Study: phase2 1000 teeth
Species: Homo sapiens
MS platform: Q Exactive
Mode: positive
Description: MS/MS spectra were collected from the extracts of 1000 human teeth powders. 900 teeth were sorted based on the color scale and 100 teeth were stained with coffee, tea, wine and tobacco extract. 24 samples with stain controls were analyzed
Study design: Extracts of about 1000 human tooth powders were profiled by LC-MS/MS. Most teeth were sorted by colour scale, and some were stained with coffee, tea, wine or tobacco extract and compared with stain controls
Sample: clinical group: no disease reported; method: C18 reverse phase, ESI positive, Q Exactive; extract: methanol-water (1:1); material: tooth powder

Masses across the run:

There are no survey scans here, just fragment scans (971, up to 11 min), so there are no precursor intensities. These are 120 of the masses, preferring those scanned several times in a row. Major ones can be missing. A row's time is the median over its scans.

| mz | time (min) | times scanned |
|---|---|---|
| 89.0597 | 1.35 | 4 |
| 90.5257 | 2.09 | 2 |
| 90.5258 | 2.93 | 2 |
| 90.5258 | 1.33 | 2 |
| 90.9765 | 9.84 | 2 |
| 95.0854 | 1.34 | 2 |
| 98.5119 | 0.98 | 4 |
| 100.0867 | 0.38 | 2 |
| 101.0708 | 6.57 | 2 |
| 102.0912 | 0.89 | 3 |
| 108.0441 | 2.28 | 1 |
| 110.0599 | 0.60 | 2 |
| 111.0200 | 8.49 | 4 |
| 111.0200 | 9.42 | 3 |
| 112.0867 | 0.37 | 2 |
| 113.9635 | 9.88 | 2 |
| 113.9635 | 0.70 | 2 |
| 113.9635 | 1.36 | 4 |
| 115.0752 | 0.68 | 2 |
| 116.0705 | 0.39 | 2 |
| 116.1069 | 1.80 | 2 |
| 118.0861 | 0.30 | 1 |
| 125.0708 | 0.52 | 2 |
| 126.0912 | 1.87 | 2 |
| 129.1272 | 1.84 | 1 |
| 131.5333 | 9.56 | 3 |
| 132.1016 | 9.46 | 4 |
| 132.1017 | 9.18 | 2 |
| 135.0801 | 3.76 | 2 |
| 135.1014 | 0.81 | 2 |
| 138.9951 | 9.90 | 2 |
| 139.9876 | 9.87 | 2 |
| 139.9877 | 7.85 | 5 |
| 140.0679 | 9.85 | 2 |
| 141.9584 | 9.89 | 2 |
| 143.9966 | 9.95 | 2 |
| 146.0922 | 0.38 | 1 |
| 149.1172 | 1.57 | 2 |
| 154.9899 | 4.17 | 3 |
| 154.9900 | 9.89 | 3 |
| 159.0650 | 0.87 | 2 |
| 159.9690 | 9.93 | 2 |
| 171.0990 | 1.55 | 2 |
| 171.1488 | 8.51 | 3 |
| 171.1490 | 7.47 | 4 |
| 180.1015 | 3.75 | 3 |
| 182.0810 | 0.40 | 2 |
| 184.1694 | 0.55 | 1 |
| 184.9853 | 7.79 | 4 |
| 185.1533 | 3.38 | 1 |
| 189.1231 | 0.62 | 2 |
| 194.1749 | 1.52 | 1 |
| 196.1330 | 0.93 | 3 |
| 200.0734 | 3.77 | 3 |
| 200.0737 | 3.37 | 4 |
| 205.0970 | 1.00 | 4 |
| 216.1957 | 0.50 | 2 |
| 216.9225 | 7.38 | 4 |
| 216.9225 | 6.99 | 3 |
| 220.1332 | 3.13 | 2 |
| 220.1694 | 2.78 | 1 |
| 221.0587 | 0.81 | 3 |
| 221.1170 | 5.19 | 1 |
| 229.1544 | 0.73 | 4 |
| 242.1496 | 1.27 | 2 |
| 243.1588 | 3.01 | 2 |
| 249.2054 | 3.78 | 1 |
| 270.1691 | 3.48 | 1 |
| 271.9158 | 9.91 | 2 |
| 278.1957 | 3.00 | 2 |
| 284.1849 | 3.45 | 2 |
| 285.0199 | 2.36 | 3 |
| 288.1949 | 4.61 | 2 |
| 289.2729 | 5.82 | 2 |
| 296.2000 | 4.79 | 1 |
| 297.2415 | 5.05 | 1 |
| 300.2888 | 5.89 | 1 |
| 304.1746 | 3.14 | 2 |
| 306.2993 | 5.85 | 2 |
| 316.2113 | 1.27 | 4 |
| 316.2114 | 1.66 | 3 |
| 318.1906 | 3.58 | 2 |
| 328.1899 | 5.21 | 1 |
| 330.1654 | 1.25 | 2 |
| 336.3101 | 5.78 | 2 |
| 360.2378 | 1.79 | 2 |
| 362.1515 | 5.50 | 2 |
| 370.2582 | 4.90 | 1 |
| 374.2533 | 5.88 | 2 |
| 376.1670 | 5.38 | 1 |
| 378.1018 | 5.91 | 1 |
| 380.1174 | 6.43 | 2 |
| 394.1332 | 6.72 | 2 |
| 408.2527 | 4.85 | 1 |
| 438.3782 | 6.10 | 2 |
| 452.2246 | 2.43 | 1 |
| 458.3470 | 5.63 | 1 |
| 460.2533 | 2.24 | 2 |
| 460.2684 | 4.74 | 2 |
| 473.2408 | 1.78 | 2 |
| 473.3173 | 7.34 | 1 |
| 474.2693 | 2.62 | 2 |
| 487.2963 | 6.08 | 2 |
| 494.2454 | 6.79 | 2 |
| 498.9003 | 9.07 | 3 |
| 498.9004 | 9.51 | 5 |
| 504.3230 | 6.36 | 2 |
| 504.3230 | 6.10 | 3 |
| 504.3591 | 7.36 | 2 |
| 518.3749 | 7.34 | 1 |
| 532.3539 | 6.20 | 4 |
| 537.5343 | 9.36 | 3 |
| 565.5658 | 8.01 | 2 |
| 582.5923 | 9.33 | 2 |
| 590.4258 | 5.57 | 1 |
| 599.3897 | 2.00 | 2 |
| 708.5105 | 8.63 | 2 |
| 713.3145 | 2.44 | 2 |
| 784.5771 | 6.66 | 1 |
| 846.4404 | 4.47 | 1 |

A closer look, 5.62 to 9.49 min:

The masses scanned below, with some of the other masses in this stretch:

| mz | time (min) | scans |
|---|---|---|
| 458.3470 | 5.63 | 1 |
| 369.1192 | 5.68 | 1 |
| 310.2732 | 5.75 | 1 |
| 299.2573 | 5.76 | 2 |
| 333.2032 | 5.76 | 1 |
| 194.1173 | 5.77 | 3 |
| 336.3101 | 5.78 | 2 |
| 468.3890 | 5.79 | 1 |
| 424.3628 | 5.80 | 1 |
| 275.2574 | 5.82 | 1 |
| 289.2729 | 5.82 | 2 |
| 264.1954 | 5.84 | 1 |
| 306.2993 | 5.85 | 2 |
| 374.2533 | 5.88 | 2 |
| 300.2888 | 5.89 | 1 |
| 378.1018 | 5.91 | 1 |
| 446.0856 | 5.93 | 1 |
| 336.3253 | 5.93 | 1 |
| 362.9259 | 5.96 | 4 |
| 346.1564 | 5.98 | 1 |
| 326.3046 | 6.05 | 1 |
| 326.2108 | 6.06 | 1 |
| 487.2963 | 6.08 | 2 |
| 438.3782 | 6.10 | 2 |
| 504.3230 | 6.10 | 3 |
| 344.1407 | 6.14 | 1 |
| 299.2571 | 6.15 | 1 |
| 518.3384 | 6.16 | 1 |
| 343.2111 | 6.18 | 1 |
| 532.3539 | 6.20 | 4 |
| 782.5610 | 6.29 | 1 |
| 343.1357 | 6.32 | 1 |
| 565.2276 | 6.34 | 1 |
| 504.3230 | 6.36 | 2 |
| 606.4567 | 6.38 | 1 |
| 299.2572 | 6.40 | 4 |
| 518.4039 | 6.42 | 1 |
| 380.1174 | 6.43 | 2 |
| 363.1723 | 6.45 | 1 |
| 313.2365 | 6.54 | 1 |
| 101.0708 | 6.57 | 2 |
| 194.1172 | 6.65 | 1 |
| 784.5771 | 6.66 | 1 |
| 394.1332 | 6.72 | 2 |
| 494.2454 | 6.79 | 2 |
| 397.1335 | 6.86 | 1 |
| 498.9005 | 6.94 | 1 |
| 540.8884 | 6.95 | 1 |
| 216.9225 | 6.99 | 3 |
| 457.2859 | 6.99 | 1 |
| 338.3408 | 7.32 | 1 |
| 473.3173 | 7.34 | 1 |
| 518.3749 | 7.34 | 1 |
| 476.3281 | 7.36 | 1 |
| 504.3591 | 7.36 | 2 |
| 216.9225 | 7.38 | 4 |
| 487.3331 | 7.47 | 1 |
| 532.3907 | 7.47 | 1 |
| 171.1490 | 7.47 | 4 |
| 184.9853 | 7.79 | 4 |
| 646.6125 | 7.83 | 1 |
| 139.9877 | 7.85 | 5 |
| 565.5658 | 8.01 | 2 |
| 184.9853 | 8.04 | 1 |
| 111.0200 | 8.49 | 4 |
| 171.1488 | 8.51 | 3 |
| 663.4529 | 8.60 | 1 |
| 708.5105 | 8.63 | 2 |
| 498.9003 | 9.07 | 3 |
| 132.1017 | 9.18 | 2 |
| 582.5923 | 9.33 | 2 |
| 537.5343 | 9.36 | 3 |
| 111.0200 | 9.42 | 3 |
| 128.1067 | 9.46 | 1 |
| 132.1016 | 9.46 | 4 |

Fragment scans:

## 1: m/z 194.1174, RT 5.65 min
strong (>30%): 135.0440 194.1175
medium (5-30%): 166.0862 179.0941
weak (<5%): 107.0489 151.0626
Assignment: Composition C11H16NO2+; not identified further. (p = 1.00).
Peak formulas, by exact mass: 107.0489: C7H7O+; 135.0440: C8H7O2+; 166.0862: C9H12NO2+; 179.0941: C10H13NO2+•; 194.1175: C11H16NO2+ (precursor)
Candidates, with the chance of each: Ethyl 4-(dimethylamino)benzoate, CCOC(=O)c1ccc(N(C)C)cc1 as [M+H]+, p=24%; 2-ethoxy-4-[1-hydroxy-2-(methylamino)ethyl]phenol, CCOc1cc(C(O)CNC)ccc1O as [M+H-H2O]+, p=7%; something else, p=69%

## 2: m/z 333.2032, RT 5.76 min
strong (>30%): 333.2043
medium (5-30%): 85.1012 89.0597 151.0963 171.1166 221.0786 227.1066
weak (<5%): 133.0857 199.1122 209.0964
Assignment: Tentative composition C18H30NaO4+. Another ion of the same compound would help confirm this. (p = 0.81).
Peak formulas, by exact mass: 85.1012: C6H13+; 151.0963: C6H15O4+; 171.1166: C13H15+; 221.0786: C10H14NaO4+; 333.2043: C18H30NaO4+ (precursor)

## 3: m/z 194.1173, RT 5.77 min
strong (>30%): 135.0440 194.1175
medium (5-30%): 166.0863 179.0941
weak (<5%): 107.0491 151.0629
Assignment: Composition C11H16NO2+; not identified further. (p = 1.00).
Peak formulas, by exact mass: 107.0491: C7H7O+; 135.0440: C8H7O2+; 166.0863: C9H12NO2+; 179.0941: C10H13NO2+•; 194.1175: C11H16NO2+ (precursor)
Candidates, with the chance of each: Ethyl 4-(dimethylamino)benzoate, CCOC(=O)c1ccc(N(C)C)cc1 as [M+H]+, p=24%; 2-ethoxy-4-[1-hydroxy-2-(methylamino)ethyl]phenol, CCOc1cc(C(O)CNC)ccc1O as [M+H-H2O]+, p=7%; something else, p=69%

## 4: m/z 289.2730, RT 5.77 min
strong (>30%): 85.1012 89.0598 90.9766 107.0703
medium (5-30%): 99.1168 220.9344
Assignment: Likely formula C17H36O3 ([M+H]+, ion C17H37O3+). (p = 0.99). Class: Organooxygen compounds.
Peak formulas, by exact mass: 85.1012: C6H13+; 99.1168: C7H15+; 107.0703: C4H11O3+
Candidates for C17H36O3 [M+H]+, with the chance of each: 2-(2-tridecoxyethoxy)ethanol, CCCCCCCCCCCCCOCCOCCO, p=39%; 2-[2-(11-methyldodecoxy)ethoxy]ethanol, CC(C)CCCCCCCCCCOCCOCCO, p=4%; CCC(C)CCCCCCCCCOCCOCCO (in silico), p=3%; something else, p=54%

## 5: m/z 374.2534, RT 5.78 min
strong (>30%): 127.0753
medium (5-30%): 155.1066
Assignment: Tentative composition C19H36NO6+. This scan alone may not settle the call. (p = 0.75).
Peak formulas, by exact mass: 127.0753: C7H11O2+; 155.1066: C9H15O2+

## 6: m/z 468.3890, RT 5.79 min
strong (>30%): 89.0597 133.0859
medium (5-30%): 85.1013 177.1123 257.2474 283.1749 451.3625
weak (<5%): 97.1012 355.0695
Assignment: Likely formula C24H50O7 ([M+NH4]+, ion C24H54NO7+). (p = 0.82). Class: Organooxygen compounds.
Peak formulas, by exact mass: 85.1013: C6H13+; 97.1012: C7H13+; 257.2474: C16H33O2+; 283.1749: C12H27O7+; 451.3625: C24H51O7+
Candidates for C24H50O7 [M+NH4]+, with the chance of each: Hexaethylene glycol monododecyl ether, CCCCCCCCCCCCOCCOCCOCCOCCOCCOCCO, p=38%; CCCCCCCCCCC(C)OCCOCCOCCOCCOCCOCCO (in silico), p=5%; something else, p=57%

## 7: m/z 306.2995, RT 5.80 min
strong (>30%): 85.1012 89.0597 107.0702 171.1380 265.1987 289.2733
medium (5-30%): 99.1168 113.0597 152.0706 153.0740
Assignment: Elutes with scan 4, and the two masses fit one molecule, C17H36O3, as [M+H]+ there and [M+NH4]+ here. The ion is then C17H40NO3+.
Peak formulas, by exact mass: 85.1012: C6H13+; 99.1168: C7H15+; 107.0702: C4H11O3+; 289.2733: C17H37O3+
Candidates for C17H36O3 [M+NH4]+, with the chance of each: 2-(2-tridecoxyethoxy)ethanol, CCCCCCCCCCCCCOCCOCCO, p=16%; 2-[2-(11-methyldodecoxy)ethoxy]ethanol, CC(C)CCCCCCCCCCOCCOCCO, p=8%; CCC(C)CCCCCCCCCOCCOCCO (in silico), p=3%; something else, p=73%

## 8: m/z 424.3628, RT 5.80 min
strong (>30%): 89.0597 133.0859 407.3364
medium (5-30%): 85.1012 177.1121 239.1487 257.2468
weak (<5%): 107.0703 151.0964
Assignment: [M+NH4]+ of C22H46O6; probably Laureth-5, CCCCCCCCCCCCOCCOCCOCCOCCOCCO or a near isomer. (p = 0.82). Class: Organooxygen compounds.
Peak formulas, by exact mass: 85.1012: C6H13+; 107.0703: C4H11O3+; 151.0964: C6H15O4+; 239.1487: C10H23O6+; 407.3364: C22H47O6+

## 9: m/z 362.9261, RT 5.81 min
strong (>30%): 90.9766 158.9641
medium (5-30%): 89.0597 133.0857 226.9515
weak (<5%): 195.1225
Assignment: Likely salt cluster ion. (p = 0.94)

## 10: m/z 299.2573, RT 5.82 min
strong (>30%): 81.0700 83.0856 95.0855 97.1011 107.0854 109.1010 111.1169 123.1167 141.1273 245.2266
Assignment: Composition C18H35O3+; not identified further. (p = 1.00).
Peak formulas, by exact mass: 81.0700: C6H9+; 83.0856: C6H11+; 95.0855: C7H11+; 97.1011: C7H13+; 107.0854: C8H11+; 109.1010: C8H13+; 111.1169: C8H15+; 123.1167: C9H15+; 141.1273: C9H17O+; 245.2266: C18H29+

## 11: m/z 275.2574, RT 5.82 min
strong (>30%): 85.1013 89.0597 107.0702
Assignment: [M+H]+ of C16H34O3; probably 2-(2-dodecoxyethoxy)ethanol, CCCCCCCCCCCCOCCOCCO or a near isomer. (p = 0.76). Class: Organooxygen compounds.
Peak formulas, by exact mass: 85.1013: C6H13+; 107.0702: C4H11O3+

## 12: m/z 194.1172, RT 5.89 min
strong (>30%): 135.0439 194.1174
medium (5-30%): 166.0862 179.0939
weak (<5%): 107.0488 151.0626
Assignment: Composition C11H16NO2+; not identified further. (p = 1.00).
Peak formulas, by exact mass: 107.0488: C7H7O+; 135.0439: C8H7O2+; 166.0862: C9H12NO2+; 179.0939: C10H13NO2+•; 194.1174: C11H16NO2+ (precursor)
Candidates, with the chance of each: Ethyl 4-(dimethylamino)benzoate, CCOC(=O)c1ccc(N(C)C)cc1 as [M+H]+, p=24%; 2-ethoxy-4-[1-hydroxy-2-(methylamino)ethyl]phenol, CCOc1cc(C(O)CNC)ccc1O as [M+H-H2O]+, p=7%; something else, p=69%

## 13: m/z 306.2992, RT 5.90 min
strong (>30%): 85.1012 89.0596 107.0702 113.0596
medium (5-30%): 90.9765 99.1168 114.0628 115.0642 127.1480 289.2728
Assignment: Appears at about the same time as scan 4, and the two masses fit one molecule, C17H36O3, as [M+H]+ there and [M+NH4]+ here. So this ion is probably C17H40NO3+.
Peak formulas, by exact mass: 85.1012: C6H13+; 99.1168: C7H15+; 107.0702: C4H11O3+; 127.1480: C9H19+; 289.2728: C17H37O3+
Candidates for C17H36O3 [M+NH4]+, with the chance of each: 2-(2-tridecoxyethoxy)ethanol, CCCCCCCCCCCCCOCCOCCO, p=16%; 2-[2-(11-methyldodecoxy)ethoxy]ethanol, CC(C)CCCCCCCCCCOCCOCCO, p=8%; CCC(C)CCCCCCCCCOCCOCCO (in silico), p=3%; something else, p=73%

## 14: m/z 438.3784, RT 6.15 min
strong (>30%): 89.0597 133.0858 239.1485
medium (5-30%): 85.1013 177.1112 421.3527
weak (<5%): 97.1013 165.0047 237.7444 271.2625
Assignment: Likely formula C23H48O6 ([M+NH4]+, ion C23H52NO6+). (p = 0.97). Class: Organooxygen compounds.
Peak formulas, by exact mass: 85.1013: C6H13+; 97.1013: C7H13+; 239.1485: C10H23O6+; 421.3527: C23H49O6+

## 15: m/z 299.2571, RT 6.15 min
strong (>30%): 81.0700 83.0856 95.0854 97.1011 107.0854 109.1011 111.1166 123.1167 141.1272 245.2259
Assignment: Composition C18H35O3+; not identified further. (p = 1.00).
Peak formulas, by exact mass: 81.0700: C6H9+; 83.0856: C6H11+; 95.0854: C7H11+; 97.1011: C7H13+; 107.0854: C8H11+; 109.1011: C8H13+; 111.1166: C8H15+; 123.1167: C9H15+; 141.1272: C9H17O+; 245.2259: C18H29+

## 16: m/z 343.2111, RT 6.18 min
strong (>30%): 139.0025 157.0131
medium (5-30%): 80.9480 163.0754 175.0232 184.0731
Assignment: Likely formula C18H30O6 ([M+H]+, ion C18H31O6+). (p = 0.95).
Peak formulas, by exact mass: 157.0131: C6H5O5+; 163.0754: C10H11O2+; 175.0232: C6H7O6+

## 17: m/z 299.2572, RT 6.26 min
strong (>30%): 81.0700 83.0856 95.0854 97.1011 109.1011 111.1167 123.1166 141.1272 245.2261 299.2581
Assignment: Composition C18H35O3+; not identified further. (p = 1.00).
Peak formulas, by exact mass: 81.0700: C6H9+; 83.0856: C6H11+; 95.0854: C7H11+; 97.1011: C7H13+; 109.1011: C8H13+; 111.1167: C8H15+; 123.1166: C9H15+; 141.1272: C9H17O+; 245.2261: C18H29+; 299.2581: C18H35O3+ (precursor)

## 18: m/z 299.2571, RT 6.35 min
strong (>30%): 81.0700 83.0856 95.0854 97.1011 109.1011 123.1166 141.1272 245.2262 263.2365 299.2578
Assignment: Composition C18H35O3+; not identified further. (p = 1.00).
Peak formulas, by exact mass: 81.0700: C6H9+; 83.0856: C6H11+; 95.0854: C7H11+; 97.1011: C7H13+; 109.1011: C8H13+; 123.1166: C9H15+; 141.1272: C9H17O+; 245.2262: C18H29+; 263.2365: C18H31O+; 299.2578: C18H35O3+ (precursor)

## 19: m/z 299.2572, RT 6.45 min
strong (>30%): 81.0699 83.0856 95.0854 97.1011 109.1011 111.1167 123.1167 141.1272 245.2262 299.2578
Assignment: Composition C18H35O3+; not identified further. (p = 1.00).
Peak formulas, by exact mass: 81.0699: C6H9+; 83.0856: C6H11+; 95.0854: C7H11+; 97.1011: C7H13+; 109.1011: C8H13+; 111.1167: C8H15+; 123.1167: C9H15+; 141.1272: C9H17O+; 245.2262: C18H29+; 299.2578: C18H35O3+ (precursor)

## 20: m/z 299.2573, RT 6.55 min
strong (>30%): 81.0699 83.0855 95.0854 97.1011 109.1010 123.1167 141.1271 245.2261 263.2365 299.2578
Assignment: Composition C18H35O3+; not identified further. (p = 1.00).
Peak formulas, by exact mass: 81.0699: C6H9+; 83.0855: C6H11+; 95.0854: C7H11+; 97.1011: C7H13+; 109.1010: C8H13+; 123.1167: C9H15+; 141.1271: C9H17O+; 245.2261: C18H29+; 263.2365: C18H31O+; 299.2578: C18H35O3+ (precursor)

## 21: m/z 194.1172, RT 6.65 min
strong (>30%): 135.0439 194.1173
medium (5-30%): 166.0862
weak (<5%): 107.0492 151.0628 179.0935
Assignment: Composition C11H16NO2+; not identified further. (p = 1.00).
Peak formulas, by exact mass: 107.0492: C7H7O+; 135.0439: C8H7O2+; 166.0862: C9H12NO2+; 179.0935: C10H13NO2+•; 194.1173: C11H16NO2+ (precursor)
Candidates, with the chance of each: Ethyl 4-(dimethylamino)benzoate, CCOC(=O)c1ccc(N(C)C)cc1 as [M+H]+, p=24%; 2-ethoxy-4-[1-hydroxy-2-(methylamino)ethyl]phenol, CCOc1cc(C(O)CNC)ccc1O as [M+H-H2O]+, p=7%; something else, p=69%

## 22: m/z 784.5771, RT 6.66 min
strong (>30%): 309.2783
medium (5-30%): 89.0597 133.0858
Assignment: Likely formula C40H78O13 ([M+NH4]+, ion C40H82NO13+). (p = 0.98).
Peak formulas, by exact mass: 89.0597: C4H9O2+; 133.0858: C6H13O3+; 309.2783: C20H37O2+
Candidates for C40H78O13 [M+NH4]+, with the chance of each: CCCCCCCCC=CCCCCCCCC(=O)OCCOCCOCCOCCOCCOCCOCCOCCOCCOCCOCCO (in silico), p=20%; something else, p=80%

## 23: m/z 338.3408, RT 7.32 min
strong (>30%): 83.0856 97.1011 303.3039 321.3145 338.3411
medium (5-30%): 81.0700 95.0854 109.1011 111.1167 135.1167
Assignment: Likely formula C22H43NO ([M+H]+, ion C22H44NO+). (p = 0.97). Class: Fatty Acyls.
Peak formulas, by exact mass: 81.0700: C6H9+; 83.0856: C6H11+; 95.0854: C7H11+; 97.1011: C7H13+; 109.1011: C8H13+; 111.1167: C8H15+; 135.1167: C10H15+; 303.3039: C22H39+; 321.3145: C22H41O+; 338.3411: C22H44NO+ (precursor)

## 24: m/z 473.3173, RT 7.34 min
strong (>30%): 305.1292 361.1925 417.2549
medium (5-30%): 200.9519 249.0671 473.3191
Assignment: Likely formula C29H45O3P ([M+H]+, ion C29H46O3P+). (p = 0.92). Class: Benzene and substituted derivatives.
Peak formulas, by exact mass: 249.0671: C13H14O3P+; 305.1292: C17H22O3P+; 361.1925: C21H30O3P+; 417.2549: C25H38O3P+; 473.3191: C29H46O3P+ (precursor)
Candidates for C29H45O3P [M+H]+, with the chance of each: CC(C)(C)c1ccc(OP(C)(=O)Oc2ccc(C(C)(C)C)cc2C(C)(C)C)c(C(C)(C)C)c1, p=25%; bis(2,4-ditert-butylphenyl) methyl phosphite, COP(Oc1ccc(C(C)(C)C)cc1C(C)(C)C)Oc1ccc(C(C)(C)C)cc1C(C)(C)C, p=14%; Cc1cc(C(C)(C)C)c(OP(O)Oc2ccc(C(C)(C)C)cc2C(C)(C)C)c(C(C)(C)C)c1, p=11%; something else, p=50%

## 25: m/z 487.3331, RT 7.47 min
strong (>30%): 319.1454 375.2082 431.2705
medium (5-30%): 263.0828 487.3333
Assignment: Likely formula C30H47O3P ([M+H]+, ion C30H48O3P+). (p = 0.98). Class: Benzene and substituted derivatives.
Peak formulas, by exact mass: 263.0828: C14H16O3P+; 319.1454: C18H24O3P+; 375.2082: C22H32O3P+; 431.2705: C26H40O3P+; 487.3333: C30H48O3P+ (precursor)
Candidates for C30H47O3P [M+H]+, with the chance of each: CCP(=O)(Oc1ccc(C(C)(C)C)cc1C(C)(C)C)Oc1ccc(C(C)(C)C)cc1C(C)(C)C (in silico), p=8%; bis(2,4-ditert-butyl-6-methylphenyl) hydrogen phosphite, Cc1cc(C(C)(C)C)cc(C(C)(C)C)c1OP(O)Oc1c(C)cc(C(C)(C)C)cc1C(C)(C)C, p=6%; bis(2,4-ditert-butylphenyl) ethyl phosphite, CCOP(Oc1ccc(C(C)(C)C)cc1C(C)(C)C)Oc1ccc(C(C)(C)C)cc1C(C)(C)C, p=4%; bis(2,6-ditert-butyl-4-methylphenyl) hydrogen phosphite, Cc1cc(C(C)(C)C)c(OP(O)Oc2c(C(C)(C)C)cc(C)cc2C(C)(C)C)c(C(C)(C)C)c1, p=4%; something else, p=78%

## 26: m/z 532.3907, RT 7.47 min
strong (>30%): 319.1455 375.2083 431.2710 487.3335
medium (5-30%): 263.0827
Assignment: Composition C32H55NO3P+; not identified further. (p = 0.98). Class: Benzene and substituted derivatives.
Peak formulas, by exact mass: 263.0827: C14H16O3P+; 319.1455: C18H24O3P+; 375.2083: C22H32O3P+; 431.2710: C26H40O3P+; 487.3335: C30H48O3P+

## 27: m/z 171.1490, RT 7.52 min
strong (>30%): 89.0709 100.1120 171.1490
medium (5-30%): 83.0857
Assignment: Likely formula C9H18N2O ([M+H]+, ion C9H19N2O+). (p = 0.98).
Peak formulas, by exact mass: 83.0857: C6H11+; 89.0709: C3H9N2O+; 100.1120: C6H14N+; 171.1490: C9H19N2O+ (precursor)
Candidates for C9H18N2O [M+H]+, with the chance of each: 1-Cyclohexyl-3-ethylurea, CCNC(=O)NC1CCCCC1, p=24%; 2-amino-N-cyclohexylpropanamide, CC(N)C(=O)NC1CCCCC1, p=7%; something else, p=69%

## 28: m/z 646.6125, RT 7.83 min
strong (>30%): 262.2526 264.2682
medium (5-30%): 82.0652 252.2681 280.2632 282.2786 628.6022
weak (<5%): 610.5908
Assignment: Cer 42:3;O2, C42H79NO3, [M+H]+; ceramide by its class-specific fragments. Sum composition; the individual chains are not resolved.
Peak formulas, by exact mass: 82.0652: C5H8N+; 252.2681: C17H34N+; 262.2526: C18H32N+; 264.2682: C18H34N+; 280.2632: C18H34NO+; 282.2786: C18H36NO+; 610.5908: C42H76NO+; 628.6022: C42H78NO2+

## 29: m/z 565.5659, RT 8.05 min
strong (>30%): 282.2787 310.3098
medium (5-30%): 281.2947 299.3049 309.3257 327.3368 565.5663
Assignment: Composition C36H73N2O2+; not identified further. (p = 1.00). Class: Fatty Acyls.
Peak formulas, by exact mass: 281.2947: C18H37N2+; 282.2787: C18H36NO+; 299.3049: C18H39N2O+; 309.3257: C20H41N2+; 310.3098: C20H40NO+; 327.3368: C20H43N2O+; 565.5663: C36H73N2O2+ (precursor)

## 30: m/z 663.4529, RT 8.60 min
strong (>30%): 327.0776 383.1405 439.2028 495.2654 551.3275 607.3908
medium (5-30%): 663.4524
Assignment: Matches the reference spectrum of Tris(2,4-di-tert-butylphenyl)phosphate. Formula C42H63O4P, ion [M+H]+, structure c1(OP(=O)(Oc2ccc(C(C)(C)C)cc2C(C)(C)C)Oc2ccc(C(C)(C)C)cc2C(C)(C)C)ccc(C(C)(C)C)cc1C(C)(C)C. Belongs to Organic phosphoric acids and derivatives.
Peak formulas, by exact mass: 383.1405: C22H24O4P+; 439.2028: C26H32O4P+; 495.2654: C30H40O4P+; 551.3275: C34H48O4P+; 607.3908: C38H56O4P+; 663.4524: C42H64O4P+ (precursor)

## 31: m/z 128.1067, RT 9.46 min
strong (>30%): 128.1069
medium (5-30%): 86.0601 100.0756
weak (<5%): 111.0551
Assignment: Likely formula C7H13NO ([M+H]+, ion C7H14NO+). (p = 0.92).
Peak formulas, by exact mass: 86.0601: C4H8NO+; 100.0756: C5H10NO+; 128.1069: C7H14NO+ (precursor)

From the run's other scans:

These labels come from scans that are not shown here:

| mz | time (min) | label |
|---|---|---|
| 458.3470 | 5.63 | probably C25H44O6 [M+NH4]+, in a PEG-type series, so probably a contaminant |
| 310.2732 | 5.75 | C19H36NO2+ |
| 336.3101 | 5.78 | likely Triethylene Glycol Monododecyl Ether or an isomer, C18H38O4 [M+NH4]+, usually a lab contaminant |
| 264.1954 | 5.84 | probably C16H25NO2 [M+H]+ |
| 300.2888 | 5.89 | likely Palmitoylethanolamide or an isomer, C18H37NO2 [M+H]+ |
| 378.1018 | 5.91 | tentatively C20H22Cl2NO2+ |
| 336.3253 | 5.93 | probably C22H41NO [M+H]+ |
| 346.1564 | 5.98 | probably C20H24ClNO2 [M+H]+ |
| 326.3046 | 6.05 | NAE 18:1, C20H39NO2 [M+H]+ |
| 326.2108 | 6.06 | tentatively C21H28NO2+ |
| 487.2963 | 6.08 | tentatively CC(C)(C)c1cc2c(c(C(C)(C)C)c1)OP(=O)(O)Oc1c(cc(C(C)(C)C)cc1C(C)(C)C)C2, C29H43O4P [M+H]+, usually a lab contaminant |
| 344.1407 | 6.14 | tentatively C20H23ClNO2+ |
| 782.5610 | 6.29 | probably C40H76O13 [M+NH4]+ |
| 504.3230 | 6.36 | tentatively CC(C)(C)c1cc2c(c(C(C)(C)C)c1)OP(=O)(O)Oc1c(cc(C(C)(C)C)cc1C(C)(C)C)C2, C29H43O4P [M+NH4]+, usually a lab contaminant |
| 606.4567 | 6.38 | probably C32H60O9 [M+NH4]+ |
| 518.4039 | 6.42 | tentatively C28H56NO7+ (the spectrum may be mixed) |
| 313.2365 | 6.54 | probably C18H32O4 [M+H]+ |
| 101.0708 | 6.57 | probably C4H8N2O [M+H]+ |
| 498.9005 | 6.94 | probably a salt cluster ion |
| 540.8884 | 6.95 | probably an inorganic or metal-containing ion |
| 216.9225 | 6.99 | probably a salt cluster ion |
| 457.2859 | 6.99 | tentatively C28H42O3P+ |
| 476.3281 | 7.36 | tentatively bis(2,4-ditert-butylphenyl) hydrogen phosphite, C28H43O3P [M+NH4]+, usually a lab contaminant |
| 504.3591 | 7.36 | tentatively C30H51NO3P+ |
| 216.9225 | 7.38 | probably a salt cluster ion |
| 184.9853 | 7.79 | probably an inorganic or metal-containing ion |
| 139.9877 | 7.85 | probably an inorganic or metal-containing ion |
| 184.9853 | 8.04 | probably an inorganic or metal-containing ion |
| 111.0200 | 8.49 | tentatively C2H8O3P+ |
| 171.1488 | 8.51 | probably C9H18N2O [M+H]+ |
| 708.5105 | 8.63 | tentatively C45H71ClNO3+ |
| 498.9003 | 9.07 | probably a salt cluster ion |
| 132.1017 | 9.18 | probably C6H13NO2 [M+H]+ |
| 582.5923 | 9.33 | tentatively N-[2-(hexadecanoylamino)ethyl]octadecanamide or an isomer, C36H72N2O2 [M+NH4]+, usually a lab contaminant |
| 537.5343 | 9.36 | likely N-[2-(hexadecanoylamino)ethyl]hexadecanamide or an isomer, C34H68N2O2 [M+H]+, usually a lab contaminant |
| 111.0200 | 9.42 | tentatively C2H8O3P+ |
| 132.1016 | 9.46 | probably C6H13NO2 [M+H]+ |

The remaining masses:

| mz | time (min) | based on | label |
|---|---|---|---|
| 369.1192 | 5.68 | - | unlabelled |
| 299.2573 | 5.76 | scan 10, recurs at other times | C18H35O3+ (perhaps background, or a peak's tail) |
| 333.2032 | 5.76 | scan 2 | tentatively C18H30NaO4+ |
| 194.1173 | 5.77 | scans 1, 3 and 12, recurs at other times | C11H16NO2+ (perhaps background, or a peak's tail) |
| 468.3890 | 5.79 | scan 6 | probably C24H50O7 [M+NH4]+ |
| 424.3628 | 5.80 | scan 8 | likely Laureth-5 or an isomer, C22H46O6 [M+NH4]+, usually a lab contaminant |
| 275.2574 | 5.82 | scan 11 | likely 2-(2-dodecoxyethoxy)ethanol or an isomer, C16H34O3 [M+H]+, usually a lab contaminant |
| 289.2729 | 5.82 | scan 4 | probably C17H36O3 [M+H]+ |
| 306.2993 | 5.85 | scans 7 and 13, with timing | probably [M+NH4]+ of the molecule that gives 289.2729 (C17H36O3) |
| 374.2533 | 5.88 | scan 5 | tentatively C19H36NO6+ |
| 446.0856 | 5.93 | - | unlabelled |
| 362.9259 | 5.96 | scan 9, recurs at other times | probably a salt cluster ion (perhaps background, or a peak's tail) |
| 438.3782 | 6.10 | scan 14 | probably C23H48O6 [M+NH4]+, in a PEG-type series, so probably a contaminant |
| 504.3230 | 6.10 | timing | probably [M+NH4]+ of the molecule that gives 487.2963 (C29H43O4P), usually a lab contaminant |
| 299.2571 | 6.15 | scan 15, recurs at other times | C18H35O3+ (perhaps background, or a peak's tail) |
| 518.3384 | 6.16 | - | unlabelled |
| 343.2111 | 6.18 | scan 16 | probably C18H30O6 [M+H]+ |
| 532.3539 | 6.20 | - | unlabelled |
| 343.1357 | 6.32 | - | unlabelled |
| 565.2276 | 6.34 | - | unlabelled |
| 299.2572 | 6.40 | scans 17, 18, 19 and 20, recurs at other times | C18H35O3+ (perhaps background, or a peak's tail) |
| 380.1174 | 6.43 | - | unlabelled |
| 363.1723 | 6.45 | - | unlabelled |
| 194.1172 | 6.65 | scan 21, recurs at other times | C11H16NO2+ (perhaps background, or a peak's tail) |
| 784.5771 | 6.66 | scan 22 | probably C40H78O13 [M+NH4]+ |
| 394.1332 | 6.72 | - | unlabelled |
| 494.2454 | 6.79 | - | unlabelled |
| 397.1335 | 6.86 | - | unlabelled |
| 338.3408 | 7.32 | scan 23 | probably C22H43NO [M+H]+ |
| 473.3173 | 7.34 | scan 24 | probably C29H45O3P [M+H]+ |
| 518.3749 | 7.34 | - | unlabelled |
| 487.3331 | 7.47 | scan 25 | probably C30H47O3P [M+H]+ |
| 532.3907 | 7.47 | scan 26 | C32H55NO3P+ |
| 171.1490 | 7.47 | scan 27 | probably C9H18N2O [M+H]+ |
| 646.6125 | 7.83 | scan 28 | Cer 42:3;O2, C42H79NO3 [M+H]+ |
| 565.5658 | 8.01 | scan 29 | C36H73N2O2+ |
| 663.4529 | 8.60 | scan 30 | putatively Tris(2,4-di-tert-butylphenyl)phosphate, C42H63O4P [M+H]+, usually a lab contaminant |
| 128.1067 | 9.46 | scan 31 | probably C7H13NO [M+H]+ |

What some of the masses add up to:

- At 5.82 min, 2 masses probably come from one molecule, C17H36O3: 289.2729 [M+H]+ and 306.2993 [M+NH4]+.
- At 6.08 min, 2 masses probably come from one molecule, tentatively CC(C)(C)c1cc2c(c(C(C)(C)C)c1)OP(=O)(O)Oc1c(cc(C(C)(C)C)cc1C(C)(C)C)C2 (C29H43O4P), usually a lab contaminant: 487.2963 [M+H]+ and 504.3230 [M+NH4]+.